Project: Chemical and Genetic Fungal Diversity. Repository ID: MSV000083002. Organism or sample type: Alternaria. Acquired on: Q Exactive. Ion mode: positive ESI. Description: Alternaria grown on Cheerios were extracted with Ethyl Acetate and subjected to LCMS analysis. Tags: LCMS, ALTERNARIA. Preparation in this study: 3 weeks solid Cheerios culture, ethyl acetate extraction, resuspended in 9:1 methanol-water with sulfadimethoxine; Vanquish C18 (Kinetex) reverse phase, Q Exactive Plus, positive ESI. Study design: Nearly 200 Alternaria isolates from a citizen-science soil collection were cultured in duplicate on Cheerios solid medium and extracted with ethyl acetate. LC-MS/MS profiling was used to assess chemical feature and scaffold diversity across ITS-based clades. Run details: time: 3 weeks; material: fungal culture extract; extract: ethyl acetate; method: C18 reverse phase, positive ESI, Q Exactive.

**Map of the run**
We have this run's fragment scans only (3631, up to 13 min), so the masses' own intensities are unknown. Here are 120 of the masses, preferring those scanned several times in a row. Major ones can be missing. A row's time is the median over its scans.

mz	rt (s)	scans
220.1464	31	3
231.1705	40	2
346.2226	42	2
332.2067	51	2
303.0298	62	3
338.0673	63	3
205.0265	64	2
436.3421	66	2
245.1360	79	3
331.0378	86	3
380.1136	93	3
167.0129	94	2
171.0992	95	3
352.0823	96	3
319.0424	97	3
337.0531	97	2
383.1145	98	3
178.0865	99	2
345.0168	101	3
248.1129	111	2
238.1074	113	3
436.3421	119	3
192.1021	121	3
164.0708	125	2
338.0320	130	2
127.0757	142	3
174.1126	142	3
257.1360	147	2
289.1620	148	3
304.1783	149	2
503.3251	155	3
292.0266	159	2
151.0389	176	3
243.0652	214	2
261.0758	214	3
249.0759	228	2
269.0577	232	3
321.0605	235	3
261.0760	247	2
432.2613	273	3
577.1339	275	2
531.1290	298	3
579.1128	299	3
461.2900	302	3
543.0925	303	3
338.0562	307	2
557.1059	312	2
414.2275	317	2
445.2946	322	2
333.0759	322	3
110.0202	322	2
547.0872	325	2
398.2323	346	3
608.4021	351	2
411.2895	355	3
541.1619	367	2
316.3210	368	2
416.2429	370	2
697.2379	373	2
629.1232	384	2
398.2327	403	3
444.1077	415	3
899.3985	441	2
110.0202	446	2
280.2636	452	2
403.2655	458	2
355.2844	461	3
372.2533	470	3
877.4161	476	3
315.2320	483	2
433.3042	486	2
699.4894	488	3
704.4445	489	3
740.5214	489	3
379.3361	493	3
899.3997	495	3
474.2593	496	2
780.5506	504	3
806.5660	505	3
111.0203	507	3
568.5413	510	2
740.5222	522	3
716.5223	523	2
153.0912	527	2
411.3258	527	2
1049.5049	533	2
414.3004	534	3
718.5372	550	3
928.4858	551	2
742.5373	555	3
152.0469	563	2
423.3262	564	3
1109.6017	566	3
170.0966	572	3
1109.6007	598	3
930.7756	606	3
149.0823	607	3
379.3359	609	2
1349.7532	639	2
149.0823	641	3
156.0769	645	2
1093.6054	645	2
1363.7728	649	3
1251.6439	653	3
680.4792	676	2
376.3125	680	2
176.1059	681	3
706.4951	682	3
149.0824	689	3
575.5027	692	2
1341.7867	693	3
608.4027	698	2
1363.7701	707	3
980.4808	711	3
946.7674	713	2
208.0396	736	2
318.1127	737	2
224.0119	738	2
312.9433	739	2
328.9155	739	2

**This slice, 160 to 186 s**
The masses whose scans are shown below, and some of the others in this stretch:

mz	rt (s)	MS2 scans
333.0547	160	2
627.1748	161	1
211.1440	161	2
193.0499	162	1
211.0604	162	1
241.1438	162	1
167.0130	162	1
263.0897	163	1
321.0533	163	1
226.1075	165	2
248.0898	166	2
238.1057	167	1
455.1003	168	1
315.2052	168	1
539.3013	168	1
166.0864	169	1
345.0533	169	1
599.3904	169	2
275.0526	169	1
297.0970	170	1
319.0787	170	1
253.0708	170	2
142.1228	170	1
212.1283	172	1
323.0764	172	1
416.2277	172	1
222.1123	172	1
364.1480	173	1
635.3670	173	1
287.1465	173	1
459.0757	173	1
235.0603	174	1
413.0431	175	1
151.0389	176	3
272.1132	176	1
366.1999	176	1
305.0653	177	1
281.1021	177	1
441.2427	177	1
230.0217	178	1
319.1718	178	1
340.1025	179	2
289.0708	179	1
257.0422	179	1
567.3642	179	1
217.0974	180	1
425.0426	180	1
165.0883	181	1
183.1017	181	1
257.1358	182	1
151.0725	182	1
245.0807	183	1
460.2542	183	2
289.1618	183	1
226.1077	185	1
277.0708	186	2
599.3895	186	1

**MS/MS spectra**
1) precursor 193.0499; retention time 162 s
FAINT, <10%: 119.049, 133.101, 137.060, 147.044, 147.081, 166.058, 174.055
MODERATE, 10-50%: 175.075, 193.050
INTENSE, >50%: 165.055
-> The ion is C10H9O4+.
Annotated peaks:
  119.049: C8H7O+ (loss of C2H2O3)
  137.060: C8H9O2+ (loss of C2O2)
  165.055: C9H9O3+ (loss of CO)
  193.050: C10H9O4+ precursor

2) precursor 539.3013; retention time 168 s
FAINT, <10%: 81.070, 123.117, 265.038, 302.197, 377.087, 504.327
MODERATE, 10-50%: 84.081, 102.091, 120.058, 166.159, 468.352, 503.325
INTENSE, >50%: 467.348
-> Losses from the precursor: HCl to 503.325. Fragments with one fitting formula: 166.159 C11H20N+, 123.117 C9H15+, 102.091 C5H12NO+, 84.081 C5H10N+. Commonly read as 84.081 (lysine or pipecolate immonium), though other structures fit. No formula scored well. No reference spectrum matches.

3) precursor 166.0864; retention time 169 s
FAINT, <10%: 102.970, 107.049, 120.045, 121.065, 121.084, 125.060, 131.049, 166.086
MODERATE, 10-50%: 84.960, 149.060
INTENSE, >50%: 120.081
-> The ion is C9H12NO2+. Class: Carboxylic acids and derivatives. May be an in-source fragment.
Annotated peaks:
  120.081: C8H10N+ (loss of CH2O2)
  149.060: C9H9O2+ (loss of NH3)
  166.086: C9H12NO2+ precursor

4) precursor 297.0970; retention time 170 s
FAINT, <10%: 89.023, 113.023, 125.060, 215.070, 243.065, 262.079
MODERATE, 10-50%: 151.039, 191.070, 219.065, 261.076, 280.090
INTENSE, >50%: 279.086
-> Ion C14H17O7+, likely [M+H]+ of C14H16O7; structure open.
Candidates for C14H16O7 [M+H]+, with the chance of each:
  10% Cc1cc(O)cc2c1C(=O)CC(O)(CC(O)CC(=O)O)O2 (in silico)
  9% CC(=O)Oc1cc(O)c(C)cc1C(=O)CC(O)CC(=O)O
  81% none of these
Annotated peaks:
  151.039: C8H7O3+
  191.070: C11H11O3+
  219.065: C12H11O4+ (loss of C2H6O3)
  243.065: C14H11O4+ (loss of 3 H2O)
  261.076: C14H13O5+ (loss of 2 H2O)
  279.086: C14H15O6+ (loss of H2O)

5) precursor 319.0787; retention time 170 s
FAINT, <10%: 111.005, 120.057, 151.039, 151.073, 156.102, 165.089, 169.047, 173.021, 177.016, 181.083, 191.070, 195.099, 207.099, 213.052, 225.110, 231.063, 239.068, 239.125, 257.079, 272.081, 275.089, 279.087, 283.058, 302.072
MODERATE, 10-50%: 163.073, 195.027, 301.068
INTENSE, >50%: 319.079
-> Comes out with scan 4, and together they fit one molecule, C14H16O7, as [M+H]+ there and [M+Na]+ here. The ion is then C14H16NaO7+.
Annotated peaks:
  111.005: C3H4NaO3+
  151.039: C8H7O3+
  151.073: C7H12NaO2+
  163.073: C8H12NaO2+
  169.047: C6H10NaO4+
  173.021: C8H6NaO3+
  177.016: C7H6NaO4+
  191.070: C11H11O3+
  195.027: C7H8NaO5+
  213.052: C11H10NaO3+
  231.063: C11H12NaO4+ (loss of C3H4O3)
  239.068: C13H12NaO3+ (loss of CH4O4)
  257.079: C13H14NaO4+ (loss of CH2O3)
  275.089: C13H16NaO5+ (loss of CO2)
  279.087: C14H15O6+ (loss of HNaO)
  301.068: C14H14NaO6+ (loss of H2O)
  319.079: C14H16NaO7+ precursor

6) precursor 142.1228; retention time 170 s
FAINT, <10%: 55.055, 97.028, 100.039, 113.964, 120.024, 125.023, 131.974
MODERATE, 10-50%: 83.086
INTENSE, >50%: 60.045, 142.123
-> Ion C8H16NO+, likely [M+H]+ of C8H15NO; structure open.
Candidates for C8H15NO [M+H]+, with the chance of each:
  47% N-Cyclohexylacetamide, CC(=O)NC1CCCCC1
  53% none of these
Annotated peaks:
  55.055: C4H7+ (loss of C4H9NO)
  60.045: C2H6NO+ (loss of C6H10)
  83.086: C6H11+ (loss of C2H5NO)
  142.123: C8H16NO+ precursor

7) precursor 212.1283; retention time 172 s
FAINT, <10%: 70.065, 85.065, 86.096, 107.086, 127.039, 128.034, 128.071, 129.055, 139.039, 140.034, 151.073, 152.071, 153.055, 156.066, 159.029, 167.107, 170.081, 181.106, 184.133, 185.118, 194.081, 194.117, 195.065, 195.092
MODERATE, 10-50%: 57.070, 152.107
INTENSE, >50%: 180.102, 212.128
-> Ion C11H18NO3+, likely [M+H]+ of C11H17NO3; structure open.
Annotated peaks:
  57.070: C4H9+
  70.065: C4H8N+
  85.065: C5H9O+
  86.096: C5H12N+
  107.086: C8H11+
  127.039: C6H7O3+ (loss of C5H11N)
  128.034: C5H6NO3+ (loss of C6H12)
  128.071: C6H10NO2+ (loss of C5H8O)
  129.055: C6H9O3+ (loss of C5H9N)
  139.039: C7H7O3+ (loss of C4H11N)
  140.034: C6H6NO3+ (loss of C5H12)
  152.071: C8H10NO2+ (loss of C3H8O)
  152.107: C9H14NO+ (loss of C2H4O2)
  153.055: C8H9O3+ (loss of C3H9N)
  156.066: C7H10NO3+ (loss of C4H8)
  167.107: C10H15O2+ (loss of CH3NO)
  170.081: C8H12NO3+ (loss of C3H6)
  180.102: C10H14NO2+ (loss of CH4O)
  184.133: C10H18NO2+ (loss of CO)
  185.118: C10H17O3+ (loss of HCN)
  194.117: C11H16NO2+ (loss of H2O)
  212.128: C11H18NO3+ precursor

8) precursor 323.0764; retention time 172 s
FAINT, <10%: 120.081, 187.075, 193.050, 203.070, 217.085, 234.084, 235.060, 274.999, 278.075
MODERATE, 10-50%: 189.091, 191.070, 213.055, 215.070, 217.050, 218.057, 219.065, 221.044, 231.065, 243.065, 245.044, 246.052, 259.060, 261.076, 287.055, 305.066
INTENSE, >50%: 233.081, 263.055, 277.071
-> The ion is C15H15O8+.
Annotated peaks:
  187.075: C12H11O2+
  189.091: C12H13O2+
  191.070: C11H11O3+
  193.050: C10H9O4+
  203.070: C12H11O3+
  213.055: C13H9O3+
  215.070: C13H11O3+
  217.050: C12H9O4+
  217.085: C13H13O3+
  218.057: C12H10O4+•
  219.065: C12H11O4+
  221.044: C11H9O5+
  231.065: C13H11O4+ (loss of C2H4O4)
  233.081: C13H13O4+ (loss of C2H2O4)
  235.060: C12H11O5+ (loss of C3H4O3)
  243.065: C14H11O4+ (loss of CH4O4)
  245.044: C13H9O5+ (loss of C2H6O3)
  246.052: C13H10O5+•
  259.060: C14H11O5+ (loss of CH2O2 + H2O)
  261.076: C14H13O5+ (loss of CH2O3)
  263.055: C13H11O6+ (loss of C2H4O2)
  277.071: C14H13O6+ (loss of CH2O2)
  287.055: C15H11O6+ (loss of 2 H2O)
  305.066: C15H13O7+ (loss of H2O)

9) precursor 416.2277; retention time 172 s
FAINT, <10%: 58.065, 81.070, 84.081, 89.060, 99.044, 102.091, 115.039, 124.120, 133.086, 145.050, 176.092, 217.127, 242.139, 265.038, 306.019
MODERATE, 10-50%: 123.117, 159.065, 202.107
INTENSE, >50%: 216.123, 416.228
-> Ion C20H34NO8+, likely [M+H]+ of C20H33NO8; structure open.
Annotated peaks:
  81.070: C6H9+
  84.081: C5H10N+
  89.060: C4H9O2+
  102.091: C5H12NO+
  115.039: C5H7O3+
  123.117: C9H15+
  133.086: C6H13O3+
  145.050: C6H9O4+
  159.065: C7H11O4+
  176.092: C7H14NO4+
  202.107: C9H16NO4+
  216.123: C10H18NO4+
  242.139: C12H20NO4+
  416.228: C20H34NO8+ precursor

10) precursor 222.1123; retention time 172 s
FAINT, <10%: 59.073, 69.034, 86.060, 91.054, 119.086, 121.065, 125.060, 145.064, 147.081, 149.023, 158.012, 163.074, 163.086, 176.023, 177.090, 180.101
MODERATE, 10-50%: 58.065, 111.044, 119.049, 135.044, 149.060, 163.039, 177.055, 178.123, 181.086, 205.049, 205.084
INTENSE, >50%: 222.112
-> The ion is C12H16NO3+.
Annotated peaks:
  58.065: C3H8N+
  69.034: C4H5O+
  86.060: C4H8NO+
  91.054: C7H7+
  111.044: C6H7O2+
  119.049: C8H7O+
  119.086: C9H11+
  121.065: C8H9O+
  125.060: C7H9O2+ (loss of C5H7NO)
  135.044: C8H7O2+ (loss of C4H9NO)
  145.064: C10H9O+ (loss of C2H7NO2)
  147.081: C10H11O+ (loss of C2H5NO2)
  149.023: C8H5O3+ (loss of C4H11N)
  149.060: C9H9O2+ (loss of C3H7NO)
  163.039: C9H7O3+ (loss of C3H9N)
  163.074: C10H11O2+ (loss of C2H5NO)
  177.055: C10H9O3+ (loss of C2H7N)
  178.123: C11H16NO+ (loss of CO2)
  180.101: C10H14NO2+ (loss of C2H2O)
  181.086: C10H13O3+ (loss of C2H3N)
  222.112: C12H16NO3+ precursor

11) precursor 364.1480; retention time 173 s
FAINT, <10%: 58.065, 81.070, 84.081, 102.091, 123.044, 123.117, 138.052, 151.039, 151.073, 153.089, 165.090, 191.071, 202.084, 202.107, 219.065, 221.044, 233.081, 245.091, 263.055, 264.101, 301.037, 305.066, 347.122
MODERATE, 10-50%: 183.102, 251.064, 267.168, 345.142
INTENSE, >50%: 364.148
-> Fragments with one fitting formula: 123.117 C9H15+, 123.044 C7H7O2+, 102.091 C5H12NO+, 84.081 C5H10N+, 81.070 C6H9+, 58.065 C3H8N+. No formula scored well. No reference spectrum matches.

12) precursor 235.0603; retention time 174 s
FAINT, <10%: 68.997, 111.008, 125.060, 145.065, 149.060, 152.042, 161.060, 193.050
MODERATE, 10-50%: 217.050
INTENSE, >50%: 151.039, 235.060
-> Ion C12H11O5+, likely [M+H]+ of C12H10O5; structure open.
Candidates for C12H10O5 [M+H]+, with the chance of each:
  21% 6-(2,4-dihydroxy-6-methylphenyl)-4-hydroxypyran-2-one, Cc1cc(O)cc(O)c1-c1cc(O)cc(=O)o1
  79% none of these
Annotated peaks:
  68.997: C3HO2+
  111.008: C5H3O3+
  149.060: C9H9O2+ (loss of C3H2O3)
  151.039: C8H7O3+ (loss of C4H4O2)
  161.060: C10H9O2+ (loss of C2H2O3)
  193.050: C10H9O4+ (loss of C2H2O)
  217.050: C12H9O4+ (loss of H2O)
  235.060: C12H11O5+ precursor

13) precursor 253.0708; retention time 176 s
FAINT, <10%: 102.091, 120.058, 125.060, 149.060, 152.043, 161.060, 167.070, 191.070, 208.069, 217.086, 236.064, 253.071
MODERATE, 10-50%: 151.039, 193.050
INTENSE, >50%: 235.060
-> Ion C12H13O6+, likely [M+H]+ of C12H12O6; structure open.
Candidates for C12H12O6 [M+H]+, with the chance of each:
  10% Cc1cc(O)cc2c1C(=O)CC(O)(CC(=O)O)O2 (in silico)
  6% 5-(2,4-dihydroxy-6-methylphenyl)-3,5-dioxopentanoic acid, Cc1cc(O)cc(O)c1C(=O)CC(=O)CC(=O)O
  6% CC1(O)CC(=O)c2c(CC(=O)O)cc(O)cc2O1 (in silico)
  78% none of these
Annotated peaks:
  151.039: C8H7O3+
  161.060: C10H9O2+ (loss of C2H4O4)
  167.070: C9H11O3+ (loss of C3H2O3)
  193.050: C10H9O4+ (loss of C2H4O2)
  235.060: C12H11O5+ (loss of H2O)
  253.071: C12H13O6+ precursor

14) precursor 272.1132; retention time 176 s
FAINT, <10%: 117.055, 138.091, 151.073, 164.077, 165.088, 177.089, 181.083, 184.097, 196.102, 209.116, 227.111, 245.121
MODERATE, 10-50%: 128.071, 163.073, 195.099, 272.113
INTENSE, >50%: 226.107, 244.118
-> Tentative composition C12H18NO6+. This scan alone may not settle the call.
Annotated peaks:
  128.071: C6H10NO2+
  138.091: C8H12NO+
  184.097: C9H14NO3+ (loss of C3H4O3)
  226.107: C11H16NO4+ (loss of CH2O2)
  244.118: C11H18NO5+ (loss of CO)
  272.113: C12H18NO6+ precursor

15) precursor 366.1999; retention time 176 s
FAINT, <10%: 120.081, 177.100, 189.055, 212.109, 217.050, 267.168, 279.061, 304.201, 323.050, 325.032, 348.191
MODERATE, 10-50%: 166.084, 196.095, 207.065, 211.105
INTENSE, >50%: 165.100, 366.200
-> Ion C16H29N3NaO5+, likely [M+Na]+ of C16H29N3O5; structure open. Class: Carboxylic acids and derivatives.
Candidates for C16H29N3O5 [M+Na]+, with the chance of each:
  11% CC(=O)NCCCCC(NC(=O)C(CC(C)C)NC(C)=O)C(=O)O (in silico)
  5% CCC(C)C(NC(C)=O)C(=O)NC(CCCCNC(C)=O)C(=O)O (in silico)
  84% none of these
Annotated peaks:
  165.100: C7H14N2NaO+
  166.084: C7H13NNaO2+
  177.100: C8H14N2NaO+
  189.055: C11H9O3+
  196.095: C8H15NNaO3+
  211.105: C8H16N2NaO3+
  366.200: C16H29N3NaO5+ precursor

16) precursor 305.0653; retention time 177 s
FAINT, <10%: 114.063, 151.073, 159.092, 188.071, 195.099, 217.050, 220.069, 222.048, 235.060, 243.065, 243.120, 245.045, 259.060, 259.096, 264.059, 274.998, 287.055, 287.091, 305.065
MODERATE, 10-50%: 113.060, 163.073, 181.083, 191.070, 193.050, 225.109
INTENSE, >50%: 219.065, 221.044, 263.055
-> The ion is C15H13O7+.
Annotated peaks:
  191.070: C11H11O3+
  193.050: C10H9O4+
  217.050: C12H9O4+ (loss of C3H4O3)
  219.065: C12H11O4+ (loss of C3H2O3)
  221.044: C11H9O5+ (loss of C4H4O2)
  235.060: C12H11O5+ (loss of C3H2O2)
  245.045: C13H9O5+ (loss of C2H4O2)
  259.060: C14H11O5+ (loss of CH2O2)
  263.055: C13H11O6+ (loss of C2H2O)
  287.055: C15H11O6+ (loss of H2O)
  305.065: C15H13O7+ precursor

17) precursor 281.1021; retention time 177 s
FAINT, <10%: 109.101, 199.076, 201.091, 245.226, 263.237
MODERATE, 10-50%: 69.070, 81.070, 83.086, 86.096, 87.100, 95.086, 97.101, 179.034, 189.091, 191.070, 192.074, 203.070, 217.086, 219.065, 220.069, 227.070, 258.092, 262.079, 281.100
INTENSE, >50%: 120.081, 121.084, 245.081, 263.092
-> Losses from the precursor: H2O to 263.092, 2 H2O to 245.081, 3 H2O to 227.070, CH2O2 + H2O to 217.086. Fragments with one fitting formula: 120.081 C8H10N+, 109.101 C8H13+, 97.101 C7H13+, 95.086 C7H11+, 86.096 C5H12N+, 83.086 C6H11+, 81.070 C6H9+, 69.070 C5H9+. Commonly read as 120.081 (phenylalanine immonium), 86.096 (leucine or isoleucine immonium), though other structures fit. No formula scored well. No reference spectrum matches.

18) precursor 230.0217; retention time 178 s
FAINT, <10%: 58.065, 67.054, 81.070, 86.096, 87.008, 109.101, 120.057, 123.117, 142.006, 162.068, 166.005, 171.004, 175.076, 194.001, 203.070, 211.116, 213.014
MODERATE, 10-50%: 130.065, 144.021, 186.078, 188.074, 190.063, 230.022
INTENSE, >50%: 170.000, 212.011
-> Ion C9H9ClNO4+, likely [M+H]+ of C9H8ClNO4; structure open.
Candidates for C9H8ClNO4 [M+H]+, with the chance of each:
  16% 3-(5-chloro-2-hydroxyanilino)-3-oxopropanoic acid, O=C(O)CC(=O)Nc1cc(Cl)ccc1O
  84% none of these
Annotated peaks:
  142.006: C6H5ClNO+ (loss of C3H4O3)
  144.021: C6H7ClNO+ (loss of C3H2O3)
  166.005: C8H5ClNO+ (loss of CH2O2 + H2O)
  170.000: C7H5ClNO2+ (loss of C2H4O2)
  194.001: C9H5ClNO2+ (loss of 2 H2O)
  212.011: C9H7ClNO3+ (loss of H2O)
  230.022: C9H9ClNO4+ precursor

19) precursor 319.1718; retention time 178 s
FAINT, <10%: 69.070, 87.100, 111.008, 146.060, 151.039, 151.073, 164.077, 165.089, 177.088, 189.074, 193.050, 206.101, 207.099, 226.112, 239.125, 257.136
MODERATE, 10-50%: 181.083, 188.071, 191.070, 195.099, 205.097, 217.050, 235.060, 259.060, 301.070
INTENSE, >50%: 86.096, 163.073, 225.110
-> Tentative composition C11H23N6O5+. Another ion of the same compound would help confirm this.
Annotated peaks:
  69.070: C5H9+
  86.096: C5H12N+
  111.008: C5H3O3+
  163.073: C6H7N6+
  165.089: C6H9N6+
  207.099: C8H11N6O+
  225.110: C8H13N6O2+
  239.125: C9H15N6O2+
  257.136: C9H17N6O3+ (loss of C2H6O2)

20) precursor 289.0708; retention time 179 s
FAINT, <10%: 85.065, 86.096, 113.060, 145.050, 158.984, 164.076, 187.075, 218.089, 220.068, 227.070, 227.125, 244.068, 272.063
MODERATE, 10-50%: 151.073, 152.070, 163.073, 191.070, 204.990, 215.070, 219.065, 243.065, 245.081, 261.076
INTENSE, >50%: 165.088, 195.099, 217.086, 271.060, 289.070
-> Ion C15H13O6+, likely [M+H]+ of C15H12O6; structure open. This scan alone may not settle the call.
Candidates for C15H12O6 [M+H]+, with the chance of each:
  12% Dehydroaltenusin, COc1cc(O)c2c(c1)C1=CC(=O)C(O)=CC1(C)OC2=O
  4% COc1cc(O)c2c(c1)C1(C=C(O)C(=O)C=C1C)OC2=O
  4% Alterlactone, COc1cc(O)c2c(c1)-c1cc(O)c(O)cc1COC2=O
  80% none of these
Annotated peaks:
  187.075: C12H11O2+
  191.070: C11H11O3+ (loss of C4H2O3)
  215.070: C13H11O3+ (loss of C2H2O3)
  217.086: C13H13O3+ (loss of C2O3)
  219.065: C12H11O4+ (loss of C3H2O2)
  227.070: C14H11O3+ (loss of CH2O3)
  243.065: C14H11O4+ (loss of CH2O2)
  245.081: C14H13O4+ (loss of CO2)
  261.076: C14H13O5+ (loss of CO)
  271.060: C15H11O5+ (loss of H2O)
  289.070: C15H13O6+ precursor

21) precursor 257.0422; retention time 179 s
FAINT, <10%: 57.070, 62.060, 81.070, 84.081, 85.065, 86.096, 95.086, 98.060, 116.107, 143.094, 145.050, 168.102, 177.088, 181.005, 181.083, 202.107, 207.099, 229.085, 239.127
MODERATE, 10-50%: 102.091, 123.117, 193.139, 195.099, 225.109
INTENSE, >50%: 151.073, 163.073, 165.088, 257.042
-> Elutes with scan 12, and together they fit one molecule, C12H10O5, as [M+H]+ there and [M+Na]+ here. That would make the ion C12H10NaO5+.

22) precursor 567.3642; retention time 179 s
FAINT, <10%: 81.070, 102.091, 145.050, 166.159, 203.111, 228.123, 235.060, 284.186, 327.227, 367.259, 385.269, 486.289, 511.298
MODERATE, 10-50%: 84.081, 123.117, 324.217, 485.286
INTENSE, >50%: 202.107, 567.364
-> Ion C30H51N2O8+, likely [M+H]+ of C30H50N2O8; structure open.
Annotated peaks:
  81.070: C6H9+
  84.081: C5H10N+
  123.117: C9H15+
  145.050: C6H9O4+
  166.159: C11H20N+
  202.107: C9H16NO4+
  228.123: C11H18NO4+
  284.186: C15H26NO4+
  324.217: C18H30NO4+
  327.227: C17H31N2O4+
  367.259: C20H35N2O4+
  485.286: C24H41N2O8+ (loss of C6H10)
  567.364: C30H51N2O8+ precursor

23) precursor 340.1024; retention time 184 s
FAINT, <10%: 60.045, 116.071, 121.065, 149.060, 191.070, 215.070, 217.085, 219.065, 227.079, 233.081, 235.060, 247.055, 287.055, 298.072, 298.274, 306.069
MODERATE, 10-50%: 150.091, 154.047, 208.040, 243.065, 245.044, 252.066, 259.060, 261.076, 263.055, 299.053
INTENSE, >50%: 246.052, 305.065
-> The ion is C15H18NO8+.
Annotated peaks:
  149.060: C9H9O2+
  150.091: C9H12NO+
  215.070: C13H11O3+
  219.065: C12H11O4+
  233.081: C13H13O4+
  243.065: C14H11O4+
  245.044: C13H9O5+
  246.052: C13H10O5+•
  259.060: C14H11O5+
  261.076: C14H13O5+ (loss of CH5NO3)
  263.055: C13H11O6+ (loss of C2H7NO2)
  287.055: C15H11O6+ (loss of 2 H2O + NH3)
  305.065: C15H13O7+ (loss of H2O + NH3)

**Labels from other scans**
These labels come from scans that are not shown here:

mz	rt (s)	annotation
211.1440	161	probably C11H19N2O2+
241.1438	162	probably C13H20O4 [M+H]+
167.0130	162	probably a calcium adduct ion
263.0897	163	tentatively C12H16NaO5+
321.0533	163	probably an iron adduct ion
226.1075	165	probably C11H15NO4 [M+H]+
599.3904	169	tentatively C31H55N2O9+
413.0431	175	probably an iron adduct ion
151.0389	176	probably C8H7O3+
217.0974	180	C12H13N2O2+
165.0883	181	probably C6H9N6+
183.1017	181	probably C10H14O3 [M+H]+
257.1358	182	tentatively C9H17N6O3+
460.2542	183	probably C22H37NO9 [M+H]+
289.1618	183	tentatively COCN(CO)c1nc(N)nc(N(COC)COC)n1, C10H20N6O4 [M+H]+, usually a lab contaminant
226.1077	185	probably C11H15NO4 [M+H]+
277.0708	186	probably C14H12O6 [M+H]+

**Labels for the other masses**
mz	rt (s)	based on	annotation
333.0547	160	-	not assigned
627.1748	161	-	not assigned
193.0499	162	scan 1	C10H9O4+
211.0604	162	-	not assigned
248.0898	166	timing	probably [M+Na]+ of the molecule that gives 226.1075 (C11H15NO4)
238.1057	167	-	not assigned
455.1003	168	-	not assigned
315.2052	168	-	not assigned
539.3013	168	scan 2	not assigned
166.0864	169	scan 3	C9H12NO2+
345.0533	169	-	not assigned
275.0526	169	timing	probably [M+Na]+ of the molecule that gives 253.0708 (C12H12O6)
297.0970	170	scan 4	probably C14H16O7 [M+H]+
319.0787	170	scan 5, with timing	probably [M+Na]+ of the molecule that gives 297.0970 (C14H16O7)
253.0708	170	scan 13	probably C12H12O6 [M+H]+
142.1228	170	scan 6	probably C8H15NO [M+H]+
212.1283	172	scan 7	probably C11H17NO3 [M+H]+
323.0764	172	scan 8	C15H15O8+
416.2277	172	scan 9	probably C20H33NO8 [M+H]+
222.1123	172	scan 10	C12H16NO3+
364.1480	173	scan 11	not assigned
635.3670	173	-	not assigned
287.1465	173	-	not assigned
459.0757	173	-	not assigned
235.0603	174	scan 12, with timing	probably [M+H-H2O]+ of the molecule that gives 253.0708 (C12H12O6)
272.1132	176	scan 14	tentatively C12H18NO6+
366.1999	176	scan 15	probably C16H29N3O5 [M+Na]+
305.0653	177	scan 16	C15H13O7+
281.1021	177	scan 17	not assigned
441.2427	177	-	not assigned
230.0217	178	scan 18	probably C9H8ClNO4 [M+H]+
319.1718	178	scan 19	tentatively C11H23N6O5+
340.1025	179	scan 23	C15H18NO8+
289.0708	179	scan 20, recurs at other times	probably C15H12O6 [M+H]+ (perhaps background, or a peak's tail)
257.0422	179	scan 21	tentatively C12H10NaO5+ (the spectrum may be mixed)
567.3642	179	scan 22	probably C30H50N2O8 [M+H]+
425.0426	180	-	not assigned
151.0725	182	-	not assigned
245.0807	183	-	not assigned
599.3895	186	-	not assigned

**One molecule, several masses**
- At 165 s, 2 masses probably come from one molecule, C11H15NO4: 226.1075 [M+H]+ and 248.0898 [M+Na]+.
- At 170 s, 2 masses probably come from one molecule, C14H16O7: 297.0970 [M+H]+ and 319.0787 [M+Na]+.
- At 170 s, 3 masses probably come from one molecule, C12H12O6: 253.0708 [M+H]+, 275.0526 [M+Na]+ and 235.0603 [M+H-H2O]+.